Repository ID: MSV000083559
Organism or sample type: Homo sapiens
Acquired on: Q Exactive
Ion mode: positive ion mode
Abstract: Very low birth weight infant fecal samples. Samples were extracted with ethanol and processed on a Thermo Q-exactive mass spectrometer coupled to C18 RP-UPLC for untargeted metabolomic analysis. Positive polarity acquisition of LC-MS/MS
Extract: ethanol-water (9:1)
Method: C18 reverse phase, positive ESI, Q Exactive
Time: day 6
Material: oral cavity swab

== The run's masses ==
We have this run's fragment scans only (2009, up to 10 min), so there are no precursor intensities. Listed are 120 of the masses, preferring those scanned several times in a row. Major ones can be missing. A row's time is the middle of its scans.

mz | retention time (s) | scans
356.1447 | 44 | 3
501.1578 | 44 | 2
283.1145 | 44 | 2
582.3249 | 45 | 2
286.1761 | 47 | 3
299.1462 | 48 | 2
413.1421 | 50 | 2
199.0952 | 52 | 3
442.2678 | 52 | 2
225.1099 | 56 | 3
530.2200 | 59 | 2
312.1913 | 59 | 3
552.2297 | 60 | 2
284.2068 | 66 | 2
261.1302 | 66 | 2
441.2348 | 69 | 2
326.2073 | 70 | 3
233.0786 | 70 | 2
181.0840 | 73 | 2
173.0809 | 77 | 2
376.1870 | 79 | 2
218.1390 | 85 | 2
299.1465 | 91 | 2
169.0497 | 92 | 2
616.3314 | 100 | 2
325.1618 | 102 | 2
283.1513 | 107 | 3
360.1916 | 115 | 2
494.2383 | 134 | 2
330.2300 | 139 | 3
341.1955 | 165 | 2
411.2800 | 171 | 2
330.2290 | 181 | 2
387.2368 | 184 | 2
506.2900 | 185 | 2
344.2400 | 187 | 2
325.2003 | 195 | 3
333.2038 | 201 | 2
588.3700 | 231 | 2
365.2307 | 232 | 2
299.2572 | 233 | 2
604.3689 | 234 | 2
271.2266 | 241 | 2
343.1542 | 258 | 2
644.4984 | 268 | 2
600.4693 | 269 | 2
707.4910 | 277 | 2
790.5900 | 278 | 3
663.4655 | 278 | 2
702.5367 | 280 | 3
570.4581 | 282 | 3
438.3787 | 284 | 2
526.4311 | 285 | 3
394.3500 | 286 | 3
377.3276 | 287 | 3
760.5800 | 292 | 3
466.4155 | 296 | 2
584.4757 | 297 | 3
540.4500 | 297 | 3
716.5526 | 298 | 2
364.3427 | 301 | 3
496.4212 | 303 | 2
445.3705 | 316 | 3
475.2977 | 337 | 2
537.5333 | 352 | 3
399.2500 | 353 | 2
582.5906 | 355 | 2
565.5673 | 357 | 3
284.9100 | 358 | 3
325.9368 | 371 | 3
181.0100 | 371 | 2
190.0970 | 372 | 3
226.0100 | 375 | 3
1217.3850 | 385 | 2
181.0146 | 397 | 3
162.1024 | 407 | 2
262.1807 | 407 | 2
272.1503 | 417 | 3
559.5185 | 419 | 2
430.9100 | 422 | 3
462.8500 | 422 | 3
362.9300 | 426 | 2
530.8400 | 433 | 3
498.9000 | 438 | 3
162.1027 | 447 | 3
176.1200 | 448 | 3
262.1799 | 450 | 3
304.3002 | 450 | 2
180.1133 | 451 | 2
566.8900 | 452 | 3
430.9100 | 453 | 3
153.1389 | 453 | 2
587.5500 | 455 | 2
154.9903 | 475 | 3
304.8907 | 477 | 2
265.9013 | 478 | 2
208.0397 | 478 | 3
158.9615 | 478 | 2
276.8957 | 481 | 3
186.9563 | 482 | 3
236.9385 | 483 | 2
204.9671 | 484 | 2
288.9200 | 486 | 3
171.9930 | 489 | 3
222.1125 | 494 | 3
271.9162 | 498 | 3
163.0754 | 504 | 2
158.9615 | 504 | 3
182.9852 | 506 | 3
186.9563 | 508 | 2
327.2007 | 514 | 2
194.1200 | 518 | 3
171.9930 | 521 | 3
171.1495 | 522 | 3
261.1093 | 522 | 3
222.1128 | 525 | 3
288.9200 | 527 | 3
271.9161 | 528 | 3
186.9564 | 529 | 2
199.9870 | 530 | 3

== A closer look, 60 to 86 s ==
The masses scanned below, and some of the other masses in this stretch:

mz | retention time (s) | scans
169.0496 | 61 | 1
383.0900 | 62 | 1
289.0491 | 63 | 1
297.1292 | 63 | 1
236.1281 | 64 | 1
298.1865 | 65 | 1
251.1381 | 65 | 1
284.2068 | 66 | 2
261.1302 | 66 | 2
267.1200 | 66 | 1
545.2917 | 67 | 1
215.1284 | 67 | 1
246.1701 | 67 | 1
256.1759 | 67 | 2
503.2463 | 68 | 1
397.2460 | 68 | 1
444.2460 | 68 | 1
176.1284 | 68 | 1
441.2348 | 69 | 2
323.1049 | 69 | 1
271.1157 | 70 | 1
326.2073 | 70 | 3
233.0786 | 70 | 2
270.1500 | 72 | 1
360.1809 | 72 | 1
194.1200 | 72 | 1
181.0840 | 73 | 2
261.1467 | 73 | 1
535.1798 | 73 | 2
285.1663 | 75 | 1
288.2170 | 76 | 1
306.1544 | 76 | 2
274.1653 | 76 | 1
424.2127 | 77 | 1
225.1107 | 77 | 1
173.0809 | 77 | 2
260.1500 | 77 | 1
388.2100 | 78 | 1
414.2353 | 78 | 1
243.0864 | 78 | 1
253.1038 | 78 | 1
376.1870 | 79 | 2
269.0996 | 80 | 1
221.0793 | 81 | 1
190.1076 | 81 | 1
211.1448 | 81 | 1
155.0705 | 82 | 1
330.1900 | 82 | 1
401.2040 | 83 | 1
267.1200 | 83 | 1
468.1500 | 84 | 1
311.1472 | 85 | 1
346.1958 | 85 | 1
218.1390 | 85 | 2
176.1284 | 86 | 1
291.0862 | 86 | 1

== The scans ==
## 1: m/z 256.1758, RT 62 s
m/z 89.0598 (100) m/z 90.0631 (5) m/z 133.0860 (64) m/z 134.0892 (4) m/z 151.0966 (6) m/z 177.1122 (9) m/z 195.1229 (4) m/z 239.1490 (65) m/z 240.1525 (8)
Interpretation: Best structure, with high confidence: pentaethylene glycol, OCCOCCOCCOCCOCCO (C10H22O6, [M+NH4]+).
Candidates for C10H22O6 [M+NH4]+, with the chance of each: pentaethylene glycol, OCCOCCOCCOCCOCCO (91%); not listed (9%)

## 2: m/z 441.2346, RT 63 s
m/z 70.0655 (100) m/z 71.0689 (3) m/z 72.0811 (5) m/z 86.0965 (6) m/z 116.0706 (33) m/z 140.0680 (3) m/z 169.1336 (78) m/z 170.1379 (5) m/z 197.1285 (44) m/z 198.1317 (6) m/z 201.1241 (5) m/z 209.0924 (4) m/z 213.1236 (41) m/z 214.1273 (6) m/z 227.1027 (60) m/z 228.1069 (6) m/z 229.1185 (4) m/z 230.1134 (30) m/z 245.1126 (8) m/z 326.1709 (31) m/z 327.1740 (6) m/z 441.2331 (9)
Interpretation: C20H33N4O7+; most likely C20H32N4O7 as [M+H]+. No structure assigned.
Candidates for C20H32N4O7 [M+H]+, with the chance of each: CC(C)C(NC(=O)C1CCCN1)C(=O)NC(CCC(=O)O)C(=O)N1CCCC1C(=O)O (in silico) (11%); not listed (89%)

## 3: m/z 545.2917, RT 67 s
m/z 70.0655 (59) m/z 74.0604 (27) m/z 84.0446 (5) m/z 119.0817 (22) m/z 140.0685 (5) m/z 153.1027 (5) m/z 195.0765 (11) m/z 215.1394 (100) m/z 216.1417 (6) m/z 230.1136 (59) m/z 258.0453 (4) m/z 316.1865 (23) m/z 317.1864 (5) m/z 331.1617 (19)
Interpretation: C23H41N6O9+; most likely C23H40N6O9 as [M+H]+. No structure assigned. Class: Polypeptides.

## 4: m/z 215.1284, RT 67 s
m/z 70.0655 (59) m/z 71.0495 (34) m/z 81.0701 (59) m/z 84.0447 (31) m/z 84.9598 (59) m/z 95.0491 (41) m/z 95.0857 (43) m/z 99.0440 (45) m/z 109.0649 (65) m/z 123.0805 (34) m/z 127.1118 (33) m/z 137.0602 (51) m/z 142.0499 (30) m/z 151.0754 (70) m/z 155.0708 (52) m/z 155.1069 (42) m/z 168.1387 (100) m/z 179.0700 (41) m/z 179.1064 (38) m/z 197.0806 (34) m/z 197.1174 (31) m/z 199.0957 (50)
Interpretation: Neutral losses: H2O to 197.1174, 2 H2O to 179.1064, C2H4O2 to 155.1069. Fragments with one fitting formula: 155.0708 C8H11O3+, 95.0857 C7H11+, 81.0701 C6H9+, 71.0495 C4H7O+, 70.0655 C4H8N+. Commonly read as 70.0655 (proline immonium), though other structures fit. No confident formula. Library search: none.

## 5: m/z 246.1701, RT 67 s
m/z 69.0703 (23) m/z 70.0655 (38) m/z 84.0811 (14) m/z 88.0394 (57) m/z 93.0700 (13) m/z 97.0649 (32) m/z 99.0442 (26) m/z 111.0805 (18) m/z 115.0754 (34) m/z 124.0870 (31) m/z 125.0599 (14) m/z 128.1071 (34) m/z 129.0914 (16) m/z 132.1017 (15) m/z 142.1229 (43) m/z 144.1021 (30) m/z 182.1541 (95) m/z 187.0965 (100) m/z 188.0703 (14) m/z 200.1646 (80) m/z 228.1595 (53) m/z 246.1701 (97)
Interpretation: The ion is C12H24NO4+.

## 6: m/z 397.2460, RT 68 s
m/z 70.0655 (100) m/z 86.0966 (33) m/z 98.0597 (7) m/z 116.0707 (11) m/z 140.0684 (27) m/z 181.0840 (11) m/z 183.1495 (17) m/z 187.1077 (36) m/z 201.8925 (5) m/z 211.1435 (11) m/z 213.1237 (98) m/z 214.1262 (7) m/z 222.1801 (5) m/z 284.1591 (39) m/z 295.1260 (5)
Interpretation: C19H33N4O5+; most likely C19H32N4O5 as [M+H]+. No structure assigned.
Candidates for C19H32N4O5 [M+H]+, with the chance of each: CC(C)CC(NC(=O)C(C)N)C(=O)N1CCCC1C(=O)N1CCCC1C(=O)O (in silico) (9%); CCC(C)C(NC(=O)C(C)N)C(=O)N1CCCC1C(=O)N1CCCC1C(=O)O (in silico) (7%); CC(C)CC(N)C(=O)NC(C)C(=O)N1CCCC1C(=O)N1CCCC1C(=O)O (in silico) (3%); not listed (81%)

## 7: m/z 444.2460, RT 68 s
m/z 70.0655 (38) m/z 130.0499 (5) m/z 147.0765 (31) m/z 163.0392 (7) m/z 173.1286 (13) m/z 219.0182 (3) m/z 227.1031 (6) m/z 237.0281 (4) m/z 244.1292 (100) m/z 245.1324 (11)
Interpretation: C19H34N5O7+; most likely C19H33N5O7 as [M+H]+. No structure assigned.
Candidates for C19H33N5O7 [M+H]+, with the chance of each: CCC(C)C(NC(=O)C(N)CO)C(=O)N1CCCC1C(=O)NC(CCC(N)=O)C(=O)O (in silico) (7%); CC(C)CC(NC(=O)C(N)CO)C(=O)N1CCCC1C(=O)NC(CCC(N)=O)C(=O)O (in silico) (5%); not listed (88%)

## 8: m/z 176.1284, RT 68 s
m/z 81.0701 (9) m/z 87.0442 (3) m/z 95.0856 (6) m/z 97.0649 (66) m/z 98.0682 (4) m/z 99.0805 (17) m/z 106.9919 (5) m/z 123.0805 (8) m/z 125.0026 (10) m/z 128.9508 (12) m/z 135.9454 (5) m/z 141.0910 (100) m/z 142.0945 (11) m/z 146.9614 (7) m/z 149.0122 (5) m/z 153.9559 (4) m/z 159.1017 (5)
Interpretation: C8H18NO3+; most likely C8H14O3 as [M+NH4]+. No structure assigned.
Candidates for C8H14O3 [M+NH4]+, with the chance of each: 5-ethyl-5-[(1R)-1-hydroxyethyl]oxolan-2-one, CCC1(C(C)O)CCC(=O)O1 (5%); 4-ethyl-5-oxohexanoic acid, CCC(CCC(=O)O)C(C)=O (5%); 6-(1-hydroxyethyl)-5-methyloxan-2-one, CC(O)C1OC(=O)CCC1C (4%); not listed (86%)

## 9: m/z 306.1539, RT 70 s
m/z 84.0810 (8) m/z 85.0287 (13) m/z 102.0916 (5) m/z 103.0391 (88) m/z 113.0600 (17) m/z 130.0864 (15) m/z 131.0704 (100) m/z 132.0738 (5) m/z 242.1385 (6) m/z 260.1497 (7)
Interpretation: Tentative composition C13H24NO7+.

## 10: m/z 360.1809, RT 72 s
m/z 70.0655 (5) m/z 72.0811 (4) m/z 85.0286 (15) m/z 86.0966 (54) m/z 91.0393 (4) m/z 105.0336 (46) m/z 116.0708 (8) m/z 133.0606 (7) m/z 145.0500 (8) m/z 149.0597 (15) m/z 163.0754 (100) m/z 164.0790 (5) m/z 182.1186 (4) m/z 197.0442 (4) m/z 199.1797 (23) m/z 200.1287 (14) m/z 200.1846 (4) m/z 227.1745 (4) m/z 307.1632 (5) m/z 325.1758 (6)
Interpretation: The ion is C20H26NO5+. Class: Benzene and substituted derivatives.

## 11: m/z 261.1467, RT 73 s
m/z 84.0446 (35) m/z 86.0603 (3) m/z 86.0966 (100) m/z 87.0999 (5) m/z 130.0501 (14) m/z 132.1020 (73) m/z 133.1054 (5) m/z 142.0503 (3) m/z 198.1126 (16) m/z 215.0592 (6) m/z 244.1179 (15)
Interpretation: Tentatively gamma-Glutamylleucine, CC(C)CC(NC(=O)CCC(N)C(=O)O)C(=O)O or a related isomer (C11H20N2O5, [M+H]+).
Candidates for C11H20N2O5 [M+H]+, with the chance of each: gamma-Glutamylleucine, CC(C)CC(NC(=O)CCC(N)C(=O)O)C(=O)O (38%); gamma-Glu-Ile, CCC(C)C(NC(=O)CCC(N)C(=O)O)C(=O)O (11%); 2-[[(4S)-4-amino-4-carboxybutanoyl]amino]hexanoic acid, CCCCC(NC(=O)CCC(N)C(=O)O)C(=O)O (3%); not listed (48%)

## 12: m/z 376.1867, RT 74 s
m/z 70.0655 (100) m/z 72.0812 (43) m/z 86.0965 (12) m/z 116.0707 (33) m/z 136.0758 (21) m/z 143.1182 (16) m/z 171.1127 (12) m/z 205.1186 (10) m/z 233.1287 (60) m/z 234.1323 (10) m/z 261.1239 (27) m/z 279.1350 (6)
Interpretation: C19H26N3O5+; most likely C19H25N3O5 as [M+H]+. No structure assigned.
Candidates for C19H25N3O5 [M+H]+, with the chance of each: Pro-Tyr-Pro, O=C(NC(Cc1ccc(O)cc1)C(=O)N1CCCC1C(=O)O)C1CCCN1 (46%); Tyr-Pro-Pro, NC(Cc1ccc(O)cc1)C(=O)N1CCCC1C(=O)N1CCCC1C(=O)O (6%); not listed (48%)

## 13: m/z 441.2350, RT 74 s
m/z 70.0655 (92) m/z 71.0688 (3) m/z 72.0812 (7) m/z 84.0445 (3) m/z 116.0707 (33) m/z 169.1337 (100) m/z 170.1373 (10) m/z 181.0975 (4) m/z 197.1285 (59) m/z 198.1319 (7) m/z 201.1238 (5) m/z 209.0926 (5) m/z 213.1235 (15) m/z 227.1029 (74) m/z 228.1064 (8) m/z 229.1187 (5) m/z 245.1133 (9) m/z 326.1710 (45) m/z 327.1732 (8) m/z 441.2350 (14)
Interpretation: C20H33N4O7+; most likely C20H32N4O7 as [M+H]+. No structure assigned.
Candidates for C20H32N4O7 [M+H]+, with the chance of each: CC(C)C(NC(=O)C1CCCN1)C(=O)NC(CCC(=O)O)C(=O)N1CCCC1C(=O)O (in silico) (22%); not listed (78%)

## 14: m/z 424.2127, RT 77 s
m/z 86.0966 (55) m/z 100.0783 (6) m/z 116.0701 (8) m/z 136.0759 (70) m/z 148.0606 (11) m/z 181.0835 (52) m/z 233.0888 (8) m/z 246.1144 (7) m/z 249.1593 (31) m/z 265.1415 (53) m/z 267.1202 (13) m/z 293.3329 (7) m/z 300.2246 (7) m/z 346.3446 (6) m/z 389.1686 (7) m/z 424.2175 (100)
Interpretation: Fragments with one fitting formula: 116.0701 C5H10NO2+, 86.0966 C5H12N+. Commonly read as 86.0966 (leucine or isoleucine immonium), though other structures fit. No confident formula. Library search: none.

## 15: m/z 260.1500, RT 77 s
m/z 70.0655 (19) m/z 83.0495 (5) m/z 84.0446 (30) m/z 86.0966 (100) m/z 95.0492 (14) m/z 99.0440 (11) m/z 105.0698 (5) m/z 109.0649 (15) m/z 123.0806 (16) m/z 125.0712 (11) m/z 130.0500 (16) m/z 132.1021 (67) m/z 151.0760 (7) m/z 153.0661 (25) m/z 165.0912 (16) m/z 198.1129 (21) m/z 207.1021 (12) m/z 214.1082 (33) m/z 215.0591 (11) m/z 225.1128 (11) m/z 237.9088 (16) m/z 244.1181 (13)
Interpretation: C12H22NO5+; most likely C12H21NO5 as [M+H]+. No structure assigned.

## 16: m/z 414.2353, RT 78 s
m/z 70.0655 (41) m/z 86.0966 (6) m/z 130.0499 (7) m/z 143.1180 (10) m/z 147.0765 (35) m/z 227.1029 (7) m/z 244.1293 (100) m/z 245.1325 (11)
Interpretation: C18H32N5O6+; most likely C18H31N5O6 as [M+H]+. No structure assigned.
Candidates for C18H31N5O6 [M+H]+, with the chance of each: CC(C)CC(NC(=O)CN)C(=O)N1CCCC1C(=O)NC(CCC(N)=O)C(=O)O (in silico) (6%); CCC(C)C(NC(=O)CN)C(=O)N1CCCC1C(=O)NC(CCC(N)=O)C(=O)O (in silico) (5%); not listed (89%)

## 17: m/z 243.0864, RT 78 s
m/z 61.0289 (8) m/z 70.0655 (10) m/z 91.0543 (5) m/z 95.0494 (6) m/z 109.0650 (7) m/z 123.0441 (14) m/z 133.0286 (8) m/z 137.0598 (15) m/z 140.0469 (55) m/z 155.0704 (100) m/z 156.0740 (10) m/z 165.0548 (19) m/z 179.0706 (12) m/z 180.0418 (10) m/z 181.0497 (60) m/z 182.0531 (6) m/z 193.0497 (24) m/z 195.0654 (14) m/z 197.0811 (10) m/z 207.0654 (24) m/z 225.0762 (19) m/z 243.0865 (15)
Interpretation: C11H15O6+ fits the precursor's mass; [M+H]+ of C11H14O6. Structure not assigned.

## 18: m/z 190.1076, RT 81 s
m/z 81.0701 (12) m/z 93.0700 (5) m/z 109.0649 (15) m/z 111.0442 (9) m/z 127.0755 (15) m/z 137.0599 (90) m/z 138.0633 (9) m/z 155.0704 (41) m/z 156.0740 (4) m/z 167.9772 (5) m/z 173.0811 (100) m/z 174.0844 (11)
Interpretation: The ion is C8H16NO4+.

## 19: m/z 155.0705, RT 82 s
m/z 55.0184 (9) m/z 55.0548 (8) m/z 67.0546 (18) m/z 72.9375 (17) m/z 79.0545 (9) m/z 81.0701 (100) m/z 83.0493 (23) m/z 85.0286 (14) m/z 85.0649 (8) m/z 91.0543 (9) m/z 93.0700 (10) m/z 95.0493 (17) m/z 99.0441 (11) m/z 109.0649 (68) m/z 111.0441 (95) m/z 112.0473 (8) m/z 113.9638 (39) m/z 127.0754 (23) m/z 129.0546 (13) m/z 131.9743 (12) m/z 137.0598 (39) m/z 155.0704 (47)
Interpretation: The ion is C8H11O3+.

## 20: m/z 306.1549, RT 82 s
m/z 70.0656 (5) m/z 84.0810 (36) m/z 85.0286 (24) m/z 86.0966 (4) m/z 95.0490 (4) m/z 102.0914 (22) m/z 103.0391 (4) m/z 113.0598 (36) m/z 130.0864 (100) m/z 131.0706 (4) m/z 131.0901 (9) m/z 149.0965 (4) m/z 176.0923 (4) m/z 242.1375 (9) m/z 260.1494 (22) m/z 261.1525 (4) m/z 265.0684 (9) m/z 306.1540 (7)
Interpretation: Tentative composition C13H24NO7+.

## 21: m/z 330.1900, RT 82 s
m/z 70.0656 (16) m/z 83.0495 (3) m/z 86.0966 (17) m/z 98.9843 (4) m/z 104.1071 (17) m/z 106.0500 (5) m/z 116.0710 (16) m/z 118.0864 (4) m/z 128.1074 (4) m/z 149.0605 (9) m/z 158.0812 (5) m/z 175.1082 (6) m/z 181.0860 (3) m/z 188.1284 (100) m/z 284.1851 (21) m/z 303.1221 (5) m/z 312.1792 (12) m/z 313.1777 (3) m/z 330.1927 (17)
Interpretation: Tentative composition C16H28NO6+.

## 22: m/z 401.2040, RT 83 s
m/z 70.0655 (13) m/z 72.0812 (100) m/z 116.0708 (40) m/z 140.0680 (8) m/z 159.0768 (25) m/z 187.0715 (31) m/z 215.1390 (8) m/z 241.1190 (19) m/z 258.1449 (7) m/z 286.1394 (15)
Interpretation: C17H29N4O7+; most likely C17H28N4O7 as [M+H]+. No structure assigned.

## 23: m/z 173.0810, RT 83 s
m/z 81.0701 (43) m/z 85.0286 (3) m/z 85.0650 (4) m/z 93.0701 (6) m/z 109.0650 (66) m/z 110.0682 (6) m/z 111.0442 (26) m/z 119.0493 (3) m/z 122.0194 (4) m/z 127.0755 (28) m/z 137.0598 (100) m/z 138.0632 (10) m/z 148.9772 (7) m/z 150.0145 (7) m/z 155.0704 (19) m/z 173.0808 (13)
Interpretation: The ion is C8H13O4+.

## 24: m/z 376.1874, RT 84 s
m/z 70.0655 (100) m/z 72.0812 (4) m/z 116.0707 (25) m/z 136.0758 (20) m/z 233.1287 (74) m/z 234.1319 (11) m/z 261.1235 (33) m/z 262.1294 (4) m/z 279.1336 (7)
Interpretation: C19H26N3O5+; most likely C19H25N3O5 as [M+H]+. No structure assigned.
Candidates for C19H25N3O5 [M+H]+, with the chance of each: Pro-Tyr-Pro, O=C(NC(Cc1ccc(O)cc1)C(=O)N1CCCC1C(=O)O)C1CCCN1 (46%); Tyr-Pro-Pro, NC(Cc1ccc(O)cc1)C(=O)N1CCCC1C(=O)N1CCCC1C(=O)O (6%); not listed (48%)

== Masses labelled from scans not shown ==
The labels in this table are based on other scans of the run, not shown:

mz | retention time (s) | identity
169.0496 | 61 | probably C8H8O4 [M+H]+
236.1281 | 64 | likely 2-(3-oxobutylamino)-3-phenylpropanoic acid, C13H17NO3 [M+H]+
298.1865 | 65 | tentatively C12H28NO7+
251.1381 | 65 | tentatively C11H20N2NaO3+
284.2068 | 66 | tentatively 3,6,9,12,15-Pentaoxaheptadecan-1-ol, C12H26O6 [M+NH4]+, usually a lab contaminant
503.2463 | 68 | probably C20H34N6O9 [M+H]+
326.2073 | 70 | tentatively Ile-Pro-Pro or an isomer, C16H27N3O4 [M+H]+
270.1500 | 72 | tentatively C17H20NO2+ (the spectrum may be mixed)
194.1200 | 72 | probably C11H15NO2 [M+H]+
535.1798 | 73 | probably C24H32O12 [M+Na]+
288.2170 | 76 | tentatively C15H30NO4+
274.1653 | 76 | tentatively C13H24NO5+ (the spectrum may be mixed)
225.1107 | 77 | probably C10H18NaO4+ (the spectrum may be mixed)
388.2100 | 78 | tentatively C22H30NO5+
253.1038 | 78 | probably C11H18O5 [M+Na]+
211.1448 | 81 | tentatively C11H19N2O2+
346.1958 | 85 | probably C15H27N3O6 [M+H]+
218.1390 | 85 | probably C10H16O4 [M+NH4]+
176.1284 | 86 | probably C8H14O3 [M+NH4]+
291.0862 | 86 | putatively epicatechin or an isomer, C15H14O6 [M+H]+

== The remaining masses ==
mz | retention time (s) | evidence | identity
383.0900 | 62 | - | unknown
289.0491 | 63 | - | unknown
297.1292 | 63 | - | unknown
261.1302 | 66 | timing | probably [M+Na]+ of the molecule that gives 256.1759 (pentaethylene glycol), usually a lab contaminant
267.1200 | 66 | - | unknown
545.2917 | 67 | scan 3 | probably C23H40N6O9 [M+H]+
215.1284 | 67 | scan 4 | unknown
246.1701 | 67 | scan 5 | C12H24NO4+
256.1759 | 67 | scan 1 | pentaethylene glycol, C10H22O6 [M+NH4]+, usually a lab contaminant
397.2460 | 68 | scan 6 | probably C19H32N4O5 [M+H]+
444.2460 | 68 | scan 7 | probably C19H33N5O7 [M+H]+
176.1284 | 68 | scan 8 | probably C8H14O3 [M+NH4]+
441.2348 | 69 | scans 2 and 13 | probably C20H32N4O7 [M+H]+
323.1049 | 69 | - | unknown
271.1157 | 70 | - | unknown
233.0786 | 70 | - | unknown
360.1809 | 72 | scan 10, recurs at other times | C20H26NO5+ (perhaps background, or a peak's tail)
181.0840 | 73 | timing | probably [M+Na]+ of the molecule that gives 176.1284 (C8H14O3)
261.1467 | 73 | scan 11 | tentatively gamma-Glutamylleucine or an isomer, C11H20N2O5 [M+H]+
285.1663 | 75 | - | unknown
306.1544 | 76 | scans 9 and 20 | tentatively C13H24NO7+
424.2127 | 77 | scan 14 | unknown
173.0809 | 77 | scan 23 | C8H13O4+
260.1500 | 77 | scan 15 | probably C12H21NO5 [M+H]+
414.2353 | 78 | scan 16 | probably C18H31N5O6 [M+H]+
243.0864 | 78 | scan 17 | probably C11H14O6 [M+H]+
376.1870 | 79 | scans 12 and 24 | probably C19H25N3O5 [M+H]+
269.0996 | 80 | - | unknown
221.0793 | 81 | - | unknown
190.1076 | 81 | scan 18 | C8H16NO4+
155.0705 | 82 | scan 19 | C8H11O3+
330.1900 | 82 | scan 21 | tentatively C16H28NO6+
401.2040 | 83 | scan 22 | probably C17H28N4O7 [M+H]+
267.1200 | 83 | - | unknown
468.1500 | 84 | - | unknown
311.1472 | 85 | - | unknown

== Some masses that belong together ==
- At 67 s, 2 masses probably come from one molecule, pentaethylene glycol (C10H22O6), usually a lab contaminant: 256.1759 [M+NH4]+ and 261.1302 [M+Na]+.
- At 68 s, 2 masses probably come from one molecule, C8H14O3: 176.1284 [M+NH4]+ and 181.0840 [M+Na]+.